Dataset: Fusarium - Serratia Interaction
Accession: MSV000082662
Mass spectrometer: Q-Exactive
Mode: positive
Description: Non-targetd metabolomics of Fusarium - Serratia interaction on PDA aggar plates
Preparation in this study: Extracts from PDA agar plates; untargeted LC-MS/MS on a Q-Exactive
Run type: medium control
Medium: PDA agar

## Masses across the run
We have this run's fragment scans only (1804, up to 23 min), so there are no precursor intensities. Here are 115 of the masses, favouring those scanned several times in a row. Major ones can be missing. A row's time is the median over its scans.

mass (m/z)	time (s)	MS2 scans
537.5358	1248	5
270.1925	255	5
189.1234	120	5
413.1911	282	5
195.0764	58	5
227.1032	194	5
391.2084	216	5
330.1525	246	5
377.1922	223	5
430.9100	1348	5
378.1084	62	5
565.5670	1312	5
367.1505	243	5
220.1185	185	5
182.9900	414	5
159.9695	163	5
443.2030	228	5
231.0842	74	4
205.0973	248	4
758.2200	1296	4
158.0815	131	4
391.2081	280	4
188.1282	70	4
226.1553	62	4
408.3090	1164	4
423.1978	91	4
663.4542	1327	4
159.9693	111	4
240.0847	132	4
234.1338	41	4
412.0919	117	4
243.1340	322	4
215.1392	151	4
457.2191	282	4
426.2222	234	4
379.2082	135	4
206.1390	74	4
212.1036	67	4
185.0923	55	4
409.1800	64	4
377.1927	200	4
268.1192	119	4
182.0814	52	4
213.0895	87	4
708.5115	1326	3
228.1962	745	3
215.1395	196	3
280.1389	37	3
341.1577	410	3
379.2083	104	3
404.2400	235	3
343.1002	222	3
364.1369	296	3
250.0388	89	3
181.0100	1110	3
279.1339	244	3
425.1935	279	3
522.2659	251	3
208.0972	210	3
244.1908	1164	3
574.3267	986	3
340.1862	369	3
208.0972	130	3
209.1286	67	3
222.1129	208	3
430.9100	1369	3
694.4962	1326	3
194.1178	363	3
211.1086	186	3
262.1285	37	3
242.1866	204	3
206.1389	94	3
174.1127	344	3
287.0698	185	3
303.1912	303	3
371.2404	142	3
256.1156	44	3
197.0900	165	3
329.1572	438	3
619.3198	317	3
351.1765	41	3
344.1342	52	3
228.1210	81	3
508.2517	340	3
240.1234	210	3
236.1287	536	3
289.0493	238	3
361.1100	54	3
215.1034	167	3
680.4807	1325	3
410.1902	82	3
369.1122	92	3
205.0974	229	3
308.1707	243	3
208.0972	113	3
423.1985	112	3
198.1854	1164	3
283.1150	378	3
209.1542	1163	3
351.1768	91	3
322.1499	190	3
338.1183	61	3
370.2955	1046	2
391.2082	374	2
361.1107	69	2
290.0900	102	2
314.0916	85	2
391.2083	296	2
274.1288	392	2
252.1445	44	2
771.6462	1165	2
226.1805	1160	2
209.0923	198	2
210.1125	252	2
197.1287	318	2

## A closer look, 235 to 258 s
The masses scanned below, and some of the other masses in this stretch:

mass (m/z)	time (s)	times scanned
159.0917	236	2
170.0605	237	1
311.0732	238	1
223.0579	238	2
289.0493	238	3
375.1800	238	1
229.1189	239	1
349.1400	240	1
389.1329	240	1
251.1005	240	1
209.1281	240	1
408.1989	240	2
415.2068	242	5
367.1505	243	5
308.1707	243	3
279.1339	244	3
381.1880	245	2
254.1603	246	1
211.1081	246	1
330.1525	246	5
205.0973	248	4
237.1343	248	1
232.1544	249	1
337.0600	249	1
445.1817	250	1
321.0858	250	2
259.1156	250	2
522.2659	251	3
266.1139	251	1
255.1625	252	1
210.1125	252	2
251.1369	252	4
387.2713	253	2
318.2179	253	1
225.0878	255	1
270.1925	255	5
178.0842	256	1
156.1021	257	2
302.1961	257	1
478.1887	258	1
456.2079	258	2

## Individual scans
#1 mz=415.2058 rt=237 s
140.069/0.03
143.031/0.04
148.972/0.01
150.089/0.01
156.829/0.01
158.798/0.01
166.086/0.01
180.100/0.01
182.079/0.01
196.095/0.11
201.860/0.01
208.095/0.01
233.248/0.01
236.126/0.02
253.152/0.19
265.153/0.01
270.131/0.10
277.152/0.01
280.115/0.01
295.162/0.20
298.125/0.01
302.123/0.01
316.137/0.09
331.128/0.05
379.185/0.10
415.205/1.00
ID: C17H32N2NaO8+; most likely C17H32N2O8 as [M+Na]+. No structure assigned. This scan alone may not settle the call.
Peak formulas, by exact mass:
140.069 C5H11NNaO2+
143.031 C4H8NaO4+
150.089 C7H13NNaO+
166.086 C9H12NO2+
180.100 C8H15NNaO2+
182.079 C7H13NNaO3+
196.095 C8H15NNaO3+
208.095 C9H15NNaO3+
236.126 C11H19NNaO3+ loss of C6H13NO5
253.152 C11H22N2NaO3+ loss of C6H10O5
265.153 C12H22N2NaO3+ loss of C5H10O5
270.131 C11H21NNaO5+ loss of C6H11NO3
277.152 C13H22N2NaO3+ loss of C4H10O5
280.115 C12H19NNaO5+ loss of C5H13NO3
295.162 C13H24N2NaO4+ loss of C4H8O4
316.137 C12H23NNaO7+ loss of C5H9NO
415.205 precursor

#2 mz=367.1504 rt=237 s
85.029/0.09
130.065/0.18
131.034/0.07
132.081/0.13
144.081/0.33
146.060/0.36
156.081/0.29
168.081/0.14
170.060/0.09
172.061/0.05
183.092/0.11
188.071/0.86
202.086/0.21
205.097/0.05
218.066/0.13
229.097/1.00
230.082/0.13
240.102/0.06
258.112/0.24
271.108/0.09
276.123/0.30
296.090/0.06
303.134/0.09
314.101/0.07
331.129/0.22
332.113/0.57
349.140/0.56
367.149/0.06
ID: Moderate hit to 1-beta-D-Glucopyranosyl-L-tryptophan, NC(Cc1cn(C2OC(CO)C(O)C(O)C2O)c2ccccc12)C(=O)O; C17H22N2O7 as [M+H]+. The formula is firmer than the structure.
Peak formulas, by exact mass:
85.029 C4H5O2+
130.065 C9H8N+
132.081 C9H10N+
144.081 C10H10N+
146.060 C9H8NO+
156.081 C11H10N+
168.081 C12H10N+ loss of C5H13NO7
170.060 C11H8NO+ loss of C6H15NO6
172.061 C7H10NO4+ loss of C10H13NO3
183.092 C12H11N2+ loss of C5H12O7
188.071 C11H10NO2+ loss of C6H13NO5
202.086 C12H12NO2+ loss of C5H11NO5
218.066 C8H12NO6+ loss of C9H11NO
229.097 C13H13N2O2+ loss of C4H10O5
230.082 C13H12NO3+ loss of C4H11NO4
240.102 C15H14NO2+
258.112 C15H16NO3+ loss of C2H7NO4
276.123 C15H18NO4+ loss of C2H5NO3
303.134 C16H19N2O4+ loss of CH2O2 + H2O
314.101 C17H16NO5+ loss of 2 H2O + NH3
332.113 C17H18NO6+ loss of H2O + NH3
367.149 precursor

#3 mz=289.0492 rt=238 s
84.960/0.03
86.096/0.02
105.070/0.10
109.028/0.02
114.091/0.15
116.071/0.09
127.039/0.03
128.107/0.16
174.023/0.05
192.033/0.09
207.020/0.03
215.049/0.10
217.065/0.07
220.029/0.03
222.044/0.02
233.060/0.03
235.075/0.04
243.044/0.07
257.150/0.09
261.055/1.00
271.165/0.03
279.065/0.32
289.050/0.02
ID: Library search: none. No formula scored well. Losses from the precursor: CO to 261.055. Fragments with one fitting formula: 116.071 C5H10NO2+, 114.091 C6H12NO+, 105.070 C8H9+.

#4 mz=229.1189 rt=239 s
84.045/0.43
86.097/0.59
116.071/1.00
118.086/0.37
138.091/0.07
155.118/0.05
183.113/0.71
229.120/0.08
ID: Composition C10H17N2O4+; not identified further.
Peak formulas, by exact mass:
84.045 C4H6NO+ loss of C6H11NO3
86.097 C5H12N+ loss of C5H5NO4
116.071 C5H10NO2+ loss of C5H7NO2
118.086 C5H12NO2+ loss of C5H5NO2
138.091 C8H12NO+ loss of C2H5NO3
155.118 C8H15N2O+ loss of C2H2O3
183.113 C9H15N2O2+ loss of CH2O2
229.120 precursor

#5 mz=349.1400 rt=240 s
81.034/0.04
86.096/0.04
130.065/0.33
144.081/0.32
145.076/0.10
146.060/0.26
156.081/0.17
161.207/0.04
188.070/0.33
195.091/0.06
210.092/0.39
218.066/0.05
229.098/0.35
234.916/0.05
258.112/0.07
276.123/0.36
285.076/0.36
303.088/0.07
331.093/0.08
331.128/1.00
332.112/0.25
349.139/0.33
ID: Elutes with scan 2, and the two masses fit one molecule, C17H22N2O7, as [M+H]+ there and [M+H-H2O]+ here. The ion is then C17H21N2O6+.
Peak formulas, by exact mass:
81.034 C5H5O+
130.065 C9H8N+
144.081 C10H10N+
145.076 C9H9N2+
146.060 C9H8NO+
156.081 C11H10N+ loss of C6H11NO6
188.070 C11H10NO2+ loss of C6H11NO4
195.091 C13H11N2+ loss of C4H10O6
210.092 C14H12NO+ loss of C3H9NO5
218.066 C8H12NO6+ loss of C9H9N
229.098 C13H13N2O2+ loss of C4H8O4
258.112 C15H16NO3+ loss of C2H5NO3
276.123 C15H18NO4+ loss of C2H3NO2
285.076 C16H13O5+
331.128 C17H19N2O5+ loss of H2O
332.112 C17H18NO6+ loss of NH3
349.139 precursor
Structure candidates for C17H20N2O6 [M+H]+, most likely first:
O=C(O)CCCC(NC(Cc1c[nH]c2ccccc12)C(=O)O)C(=O)O: 19%
other: 81%

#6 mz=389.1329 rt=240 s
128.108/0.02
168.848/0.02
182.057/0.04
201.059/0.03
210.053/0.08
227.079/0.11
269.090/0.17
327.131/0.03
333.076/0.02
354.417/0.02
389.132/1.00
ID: Elutes with scan 2, and together they fit one molecule, C17H22N2O7, as [M+H]+ there and [M+Na]+ here. So this ion is probably C17H22N2NaO7+.
Peak formulas, by exact mass:
128.108 C7H14NO+
182.057 C10H9NNaO+
210.053 C11H9NNaO2+ loss of C6H13NO5
227.079 C11H12N2NaO2+ loss of C6H10O5
269.090 C13H14N2NaO3+ loss of C4H8O4
327.131 C16H20N2NaO4+ loss of CH2O3
389.132 precursor
Structure candidates for C17H22N2O7 [M+Na]+, most likely first:
O=CC(NC(Cc1c[nH]c2ccccc12)C(=O)O)C(O)C(O)C(O)CO (in silico): 16%
O=C(O)C(Cc1c[nH]c2ccccc12)NCC(=O)C(O)C(O)C(O)CO: 5%
other: 79%

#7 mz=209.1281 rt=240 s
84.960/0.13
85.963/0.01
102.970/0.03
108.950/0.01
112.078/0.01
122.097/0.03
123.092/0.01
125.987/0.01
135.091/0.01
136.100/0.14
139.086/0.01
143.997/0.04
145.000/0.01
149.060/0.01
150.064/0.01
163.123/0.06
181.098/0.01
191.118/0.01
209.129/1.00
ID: Composition C11H17N2O2+; not identified further.
Peak formulas, by exact mass:
122.097 C8H12N+ loss of C3H5NO2
123.092 C7H11N2+ loss of C4H6O2
135.091 C8H11N2+ loss of C3H6O2
136.100 C8H12N2+•
139.086 C7H11N2O+ loss of C4H6O
149.060 C9H9O2+ loss of C2H8N2
163.123 C10H15N2+ loss of CH2O2
181.098 C9H13N2O2+ loss of C2H4
191.118 C11H15N2O+ loss of H2O
209.129 precursor

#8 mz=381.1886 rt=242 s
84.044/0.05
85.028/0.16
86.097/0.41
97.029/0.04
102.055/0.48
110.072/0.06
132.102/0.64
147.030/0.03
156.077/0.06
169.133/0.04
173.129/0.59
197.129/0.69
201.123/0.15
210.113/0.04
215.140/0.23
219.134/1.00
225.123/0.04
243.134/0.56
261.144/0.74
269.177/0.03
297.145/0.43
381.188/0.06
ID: C15H29N2O9+; most likely C15H28N2O9 as [M+H]+. No structure assigned.
Peak formulas, by exact mass:
84.044 C4H6NO+
85.028 C4H5O2+
86.097 C5H12N+
97.029 C5H5O2+
102.055 C4H8NO2+
132.102 C6H14NO2+
173.129 C8H17N2O2+
197.129 C10H17N2O2+ loss of C5H12O7
201.123 C9H17N2O3+ loss of C6H12O6
215.140 C10H19N2O3+ loss of C5H10O6
219.134 C9H19N2O4+ loss of C6H10O5
243.134 C11H19N2O4+ loss of C4H10O5
261.144 C11H21N2O5+ loss of C4H8O4
297.145 C14H21N2O5+
381.188 precursor

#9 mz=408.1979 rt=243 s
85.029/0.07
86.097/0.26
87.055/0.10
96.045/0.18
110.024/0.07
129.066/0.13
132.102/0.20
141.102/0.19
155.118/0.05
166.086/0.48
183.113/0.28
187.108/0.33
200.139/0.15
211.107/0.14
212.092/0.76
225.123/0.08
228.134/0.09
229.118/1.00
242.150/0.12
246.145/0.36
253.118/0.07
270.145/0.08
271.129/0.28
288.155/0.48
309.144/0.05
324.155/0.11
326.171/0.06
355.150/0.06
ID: C16H30N3O9+; most likely C16H29N3O9 as [M+H]+. No structure assigned.
Peak formulas, by exact mass:
85.029 C4H5O2+
86.097 C5H12N+
87.055 C3H7N2O+
96.045 C5H6NO+
110.024 C5H4NO2+
129.066 C5H9N2O2+
132.102 C6H14NO2+
141.102 C7H13N2O+
155.118 C8H15N2O+
166.086 C9H12NO2+
183.113 C9H15N2O2+
187.108 C8H15N2O3+
200.139 C9H18N3O2+
211.107 C10H15N2O3+ loss of C6H15NO6
212.092 C10H14NO4+ loss of C6H16N2O5
225.123 C11H17N2O3+ loss of C5H13NO6
228.134 C10H18N3O3+ loss of C6H12O6
229.118 C10H17N2O4+ loss of C6H13NO5
242.150 C11H20N3O3+ loss of C5H10O6
246.145 C10H20N3O4+ loss of C6H10O5
270.145 C12H20N3O4+ loss of C4H10O5
271.129 C12H19N2O5+ loss of C4H11NO4
288.155 C12H22N3O5+ loss of C4H8O4
309.144 C15H21N2O5+
324.155 C15H22N3O5+
326.171 C15H24N3O5+
355.150 C16H23N2O7+ loss of 2 H2O + NH3
Structure candidates for C16H29N3O9 [M+H]+, most likely first:
CC(C)CC(NC(=O)C(N)CC(=O)NC1OC(CO)C(O)C(O)C1O)C(=O)O (in silico): 11%
CCC(C)C(NC(=O)C(N)CC(=O)NC1OC(CO)C(O)C(O)C1O)C(=O)O (in silico): 4%
other: 85%

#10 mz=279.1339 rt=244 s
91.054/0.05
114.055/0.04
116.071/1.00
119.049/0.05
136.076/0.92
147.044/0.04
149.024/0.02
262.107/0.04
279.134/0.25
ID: Putatively tyrosyl-proline (C14H18N2O4, [M+H]+): NC(Cc1ccc(O)cc1)C(=O)N1CCCC1C(=O)O Regioisomers cannot be ruled out by MS2.
Peak formulas, by exact mass:
91.054 C7H7+ benzyl/tropylium
114.055 C5H8NO2+ (piece *N1CCCC1C(=O)O)
116.071 C5H10NO2+ (piece *N1CCCC1C(=O)O)
119.049 C8H7O+ loss of C6H12N2O3
136.076 C8H10NO+ tyrosine immonium
147.044 C9H7O2+ loss of C5H12N2O2
262.107 C14H16NO4+ loss of NH3
279.134 precursor

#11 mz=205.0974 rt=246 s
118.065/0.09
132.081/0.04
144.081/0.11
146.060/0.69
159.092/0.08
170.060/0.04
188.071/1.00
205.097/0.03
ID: C11H12N2O2, seen as [M+H]+. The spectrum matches Tryptophan, C(N)(Cc1c[nH]c2ccccc12)C(=O)O (MSI level 2). Could also be O=C(O)CNCc1c[nH]c2ccccc12.
Peak formulas, by exact mass:
118.065 C8H8N+ loss of C3H5NO2
132.081 C9H10N+ loss of C2H3NO2
144.081 C10H10N+ loss of CH3NO2
146.060 C9H8NO+ loss of C2H5NO
159.092 C10H11N2+ loss of CH2O2
170.060 C11H8NO+ loss of H2O + NH3
188.071 C11H10NO2+ loss of NH3
205.097 precursor

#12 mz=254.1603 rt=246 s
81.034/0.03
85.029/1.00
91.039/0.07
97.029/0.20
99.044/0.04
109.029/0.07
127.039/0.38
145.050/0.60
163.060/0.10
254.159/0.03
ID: C10H24NO6+; most likely C10H20O6 as [M+NH4]+. No structure assigned.
Peak formulas, by exact mass:
85.029 C4H5O2+
91.039 C3H7O3+ loss of C7H17NO3
97.029 C5H5O2+
99.044 C5H7O2+
109.029 C6H5O2+
127.039 C6H7O3+
254.159 precursor
Structure candidates for C10H20O6 [M+NH4]+, most likely first:
Butyl-a-glucopyranoside, CCCCOC1OC(CO)C(O)C(O)C1O: 15%
2-butan-2-yloxy-6-(hydroxymethyl)oxane-3,4,5-triol, CCC(C)OC1OC(CO)C(O)C(O)C1O: 9%
2-(hydroxymethyl)-6-(2-methylpropoxy)oxane-3,4,5-triol, CC(C)COC1OC(CO)C(O)C(O)C1O: 7%
n-butyl-beta-d-fructopyranoside, CCCCOC1(CO)OCC(O)C(O)C1O: 3%
other: 66%

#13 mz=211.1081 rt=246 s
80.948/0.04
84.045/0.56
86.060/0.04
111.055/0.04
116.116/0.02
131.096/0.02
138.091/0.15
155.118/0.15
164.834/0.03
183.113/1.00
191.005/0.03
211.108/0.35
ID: Composition C10H15N2O3+; not identified further. Class: Carboxylic acids and derivatives.
Peak formulas, by exact mass:
84.045 C4H6NO+ loss of C6H9NO2
138.091 C8H12NO+ loss of C2H3NO2
155.118 C8H15N2O+ loss of C2O2
183.113 C9H15N2O2+ loss of CO
211.108 precursor

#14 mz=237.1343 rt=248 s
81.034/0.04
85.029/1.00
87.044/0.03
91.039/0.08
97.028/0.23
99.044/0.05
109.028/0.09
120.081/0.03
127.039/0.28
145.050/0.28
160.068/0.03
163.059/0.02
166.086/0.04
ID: C10H21O6+; most likely C10H20O6 as [M+H]+. No structure assigned.
Peak formulas, by exact mass:
81.034 C5H5O+
85.029 C4H5O2+
91.039 C3H7O3+ loss of C7H14O3
97.028 C5H5O2+
99.044 C5H7O2+
109.028 C6H5O2+
127.039 C6H7O3+
Structure candidates for C10H20O6 [M+H]+, most likely first:
Butyl-a-glucopyranoside, CCCCOC1OC(CO)C(O)C(O)C1O: 11%
2-butan-2-yloxy-6-(hydroxymethyl)oxane-3,4,5-triol, CCC(C)OC1OC(CO)C(O)C(O)C1O: 5%
2-(hydroxymethyl)-6-(2-methylpropoxy)oxane-3,4,5-triol, CC(C)COC1OC(CO)C(O)C(O)C1O: 5%
other: 79%

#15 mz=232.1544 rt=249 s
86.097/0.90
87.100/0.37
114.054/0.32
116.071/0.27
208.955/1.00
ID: Ion formula probably C11H22NO4+.
Peak formulas, by exact mass:
86.097 C5H12N+ loss of C6H10O4
114.054 C5H8NO2+ loss of C6H14O2
116.071 C5H10NO2+ loss of C6H12O2

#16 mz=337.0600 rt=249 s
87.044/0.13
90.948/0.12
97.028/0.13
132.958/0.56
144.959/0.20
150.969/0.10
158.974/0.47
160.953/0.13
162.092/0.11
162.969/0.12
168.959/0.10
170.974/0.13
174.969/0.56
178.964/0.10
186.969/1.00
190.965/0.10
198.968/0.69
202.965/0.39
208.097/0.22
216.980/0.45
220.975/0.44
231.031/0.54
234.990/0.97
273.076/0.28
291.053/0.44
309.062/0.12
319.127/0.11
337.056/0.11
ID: Reads as inorganic or metal-containing ion.

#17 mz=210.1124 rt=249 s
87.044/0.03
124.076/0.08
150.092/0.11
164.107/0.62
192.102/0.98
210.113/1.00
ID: Composition C11H16NO3+; not identified further.
Peak formulas, by exact mass:
124.076 C7H10NO+ loss of C4H6O2
150.092 C9H12NO+ loss of C2H4O2
164.107 C10H14NO+ loss of CH2O2
192.102 C11H14NO2+ loss of H2O
210.113 precursor

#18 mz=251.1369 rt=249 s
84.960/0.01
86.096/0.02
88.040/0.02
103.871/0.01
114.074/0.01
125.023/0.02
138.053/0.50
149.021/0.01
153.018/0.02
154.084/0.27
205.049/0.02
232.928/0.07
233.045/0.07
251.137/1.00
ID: C11H20N2NaO3+; most likely C11H20N2O3 as [M+Na]+. No structure assigned.
Peak formulas, by exact mass:
138.053 C5H9NNaO2+ loss of C6H11NO
154.084 C6H13NNaO2+ loss of C5H7NO
251.137 precursor
Structure candidates for C11H20N2O3 [M+Na]+, most likely first:
Leucylproline, CC(C)CC(N)C(=O)N1CCCC1C(=O)O: 19%
H-Ile-Pro-OH, CCC(C)C(N)C(=O)N1CCCC1C(=O)O: 13%
Pro-ile, CCC(C)C(NC(=O)C1CCCN1)C(=O)O: 5%
other: 63%

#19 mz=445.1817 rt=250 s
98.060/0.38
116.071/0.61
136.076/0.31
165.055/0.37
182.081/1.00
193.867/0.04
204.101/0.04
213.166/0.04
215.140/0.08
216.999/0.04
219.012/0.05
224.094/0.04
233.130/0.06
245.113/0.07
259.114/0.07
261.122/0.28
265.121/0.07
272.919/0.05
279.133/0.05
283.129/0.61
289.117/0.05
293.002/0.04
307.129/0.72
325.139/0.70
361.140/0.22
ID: Ion formula probably C19H29N2O10+.
Peak formulas, by exact mass:
98.060 C5H8NO+
116.071 C5H10NO2+
136.076 C8H10NO+
165.055 C9H9O3+
182.081 C9H12NO3+
215.140 C10H19N2O3+
245.113 C10H17N2O5+
259.114 C7H19N2O8+ loss of C12H10O2
261.122 C14H17N2O3+ loss of C5H12O7
279.133 C14H19N2O4+ loss of C5H10O6
283.129 C13H19N2O5+ loss of C6H10O5
307.129 C15H19N2O5+ loss of C4H10O5
325.139 C15H21N2O6+ loss of C4H8O4
361.140 C18H21N2O6+

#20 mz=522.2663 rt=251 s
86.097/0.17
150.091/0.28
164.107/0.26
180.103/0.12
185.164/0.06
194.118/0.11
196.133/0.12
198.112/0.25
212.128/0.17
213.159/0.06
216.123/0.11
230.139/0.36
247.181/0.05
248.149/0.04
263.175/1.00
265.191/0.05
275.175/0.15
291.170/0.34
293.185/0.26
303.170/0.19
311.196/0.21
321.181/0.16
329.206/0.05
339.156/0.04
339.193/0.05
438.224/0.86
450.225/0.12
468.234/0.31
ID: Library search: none. No formula scored well. Losses from the precursor: 3 H2O to 468.234. Fragments with one fitting formula: 150.091 C9H12NO+, 86.097 C5H12N+.

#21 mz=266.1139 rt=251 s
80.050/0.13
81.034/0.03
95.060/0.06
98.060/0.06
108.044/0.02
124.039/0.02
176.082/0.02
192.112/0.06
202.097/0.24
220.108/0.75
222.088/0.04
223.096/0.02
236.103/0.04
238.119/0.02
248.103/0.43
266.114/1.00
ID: C12H16N3O4+; most likely C12H15N3O4 as [M+H]+. No structure assigned.
Peak formulas, by exact mass:
80.050 C5H6N+ loss of C7H10N2O4
81.034 C5H5O+ loss of C7H11N3O3
95.060 C5H7N2+ loss of C7H9NO4
98.060 C5H8NO+ loss of C7H8N2O3
192.112 C10H14N3O+ loss of C2H2O3
202.097 C11H12N3O+ loss of CH2O2 + H2O
220.108 C11H14N3O2+ loss of CH2O2
222.088 C10H12N3O3+ loss of C2H4O
236.103 C11H14N3O3+ loss of CH2O
248.103 C12H14N3O3+ loss of H2O
266.114 precursor

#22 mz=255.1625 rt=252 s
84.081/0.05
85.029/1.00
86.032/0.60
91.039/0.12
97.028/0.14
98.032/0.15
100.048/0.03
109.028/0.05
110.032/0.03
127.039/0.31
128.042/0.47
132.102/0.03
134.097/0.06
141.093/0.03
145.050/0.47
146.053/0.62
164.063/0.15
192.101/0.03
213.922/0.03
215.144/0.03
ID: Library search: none. No formula scored well. Fragments with one fitting formula: 134.097 C9H12N+.

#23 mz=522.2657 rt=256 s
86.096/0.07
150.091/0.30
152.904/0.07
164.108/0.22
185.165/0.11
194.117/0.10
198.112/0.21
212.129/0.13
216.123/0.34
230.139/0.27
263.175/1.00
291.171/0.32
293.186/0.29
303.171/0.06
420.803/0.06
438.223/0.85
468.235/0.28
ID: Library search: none. No formula scored well. Losses from the precursor: 3 H2O to 468.235. Fragments with one fitting formula: 164.108 C10H14NO+, 150.091 C9H12NO+, 86.096 C5H12N+.

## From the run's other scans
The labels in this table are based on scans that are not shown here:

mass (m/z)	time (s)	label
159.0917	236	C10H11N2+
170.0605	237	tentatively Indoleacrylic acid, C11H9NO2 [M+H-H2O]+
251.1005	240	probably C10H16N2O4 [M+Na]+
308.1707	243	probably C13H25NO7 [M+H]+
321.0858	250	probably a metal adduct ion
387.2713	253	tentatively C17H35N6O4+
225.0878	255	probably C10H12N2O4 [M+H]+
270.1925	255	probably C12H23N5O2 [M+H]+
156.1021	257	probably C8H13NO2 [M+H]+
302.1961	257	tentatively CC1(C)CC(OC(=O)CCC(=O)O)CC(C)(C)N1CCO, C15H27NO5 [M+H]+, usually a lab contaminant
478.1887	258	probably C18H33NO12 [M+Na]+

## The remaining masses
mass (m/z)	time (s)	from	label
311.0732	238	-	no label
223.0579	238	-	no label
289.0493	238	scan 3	no label
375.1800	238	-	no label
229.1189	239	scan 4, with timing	probably [M+H]+ of the molecule that gives 251.1005 (C10H16N2O4)
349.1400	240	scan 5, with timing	probably [M+H-H2O]+ of the molecule that gives 367.1505 (tentatively 1-beta-D-Glucopyranosyl-L-tryptophan or an isomer)
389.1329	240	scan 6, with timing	probably [M+Na]+ of the molecule that gives 367.1505 (tentatively 1-beta-D-Glucopyranosyl-L-tryptophan or an isomer)
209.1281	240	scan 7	C11H17N2O2+
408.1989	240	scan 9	probably C16H29N3O9 [M+H]+
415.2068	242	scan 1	probably C17H32N2O8 [M+Na]+
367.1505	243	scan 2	tentatively 1-beta-D-Glucopyranosyl-L-tryptophan or an isomer, C17H22N2O7 [M+H]+
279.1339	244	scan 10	putatively tyrosyl-proline, C14H18N2O4 [M+H]+
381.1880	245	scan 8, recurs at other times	probably C15H28N2O9 [M+H]+ (perhaps background, or a peak's tail)
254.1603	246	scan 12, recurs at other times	probably C10H20O6 [M+NH4]+ (perhaps background, or a peak's tail)
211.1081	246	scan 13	C10H15N2O3+
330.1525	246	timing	probably [M+Na]+ of the molecule that gives 308.1707 (C13H25NO7)
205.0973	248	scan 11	putatively Tryptophan or an isomer, C11H12N2O2 [M+H]+
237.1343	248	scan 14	probably C10H20O6 [M+H]+
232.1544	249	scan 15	tentatively C11H22NO4+
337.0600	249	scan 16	probably an inorganic or metal-containing ion
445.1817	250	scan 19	tentatively C19H29N2O10+
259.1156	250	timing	probably [M+Na]+ of the molecule that gives 237.1343 (C10H20O6)
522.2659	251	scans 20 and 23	no label
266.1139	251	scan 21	probably C12H15N3O4 [M+H]+
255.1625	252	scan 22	no label
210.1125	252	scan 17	C11H16NO3+
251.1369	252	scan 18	probably C11H20N2O3 [M+Na]+
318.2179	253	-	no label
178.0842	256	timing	probably [M+Na]+ of the molecule that gives 156.1021 (C8H13NO2)
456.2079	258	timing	probably [M+H]+ of the molecule that gives 478.1887 (C18H33NO12)

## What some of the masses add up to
- At 240 s, 2 masses probably come from one molecule, C10H16N2O4: 251.1005 [M+Na]+ and 229.1189 [M+H]+.
- At 243 s, 3 masses probably come from one molecule, tentatively 1-beta-D-Glucopyranosyl-L-tryptophan or an isomer (C17H22N2O7): 367.1505 [M+H]+, 389.1329 [M+Na]+ and 349.1400 [M+H-H2O]+.
- At 243 s, 2 masses probably come from one molecule, C13H25NO7: 308.1707 [M+H]+ and 330.1525 [M+Na]+.
- At 248 s, 2 masses probably come from one molecule, C10H20O6: 237.1343 [M+H]+ and 259.1156 [M+Na]+.
- At 257 s, 2 masses probably come from one molecule, C8H13NO2: 156.1021 [M+H]+ and 178.0842 [M+Na]+.
- At 258 s, 2 masses probably come from one molecule, C18H33NO12: 478.1887 [M+Na]+ and 456.2079 [M+H]+.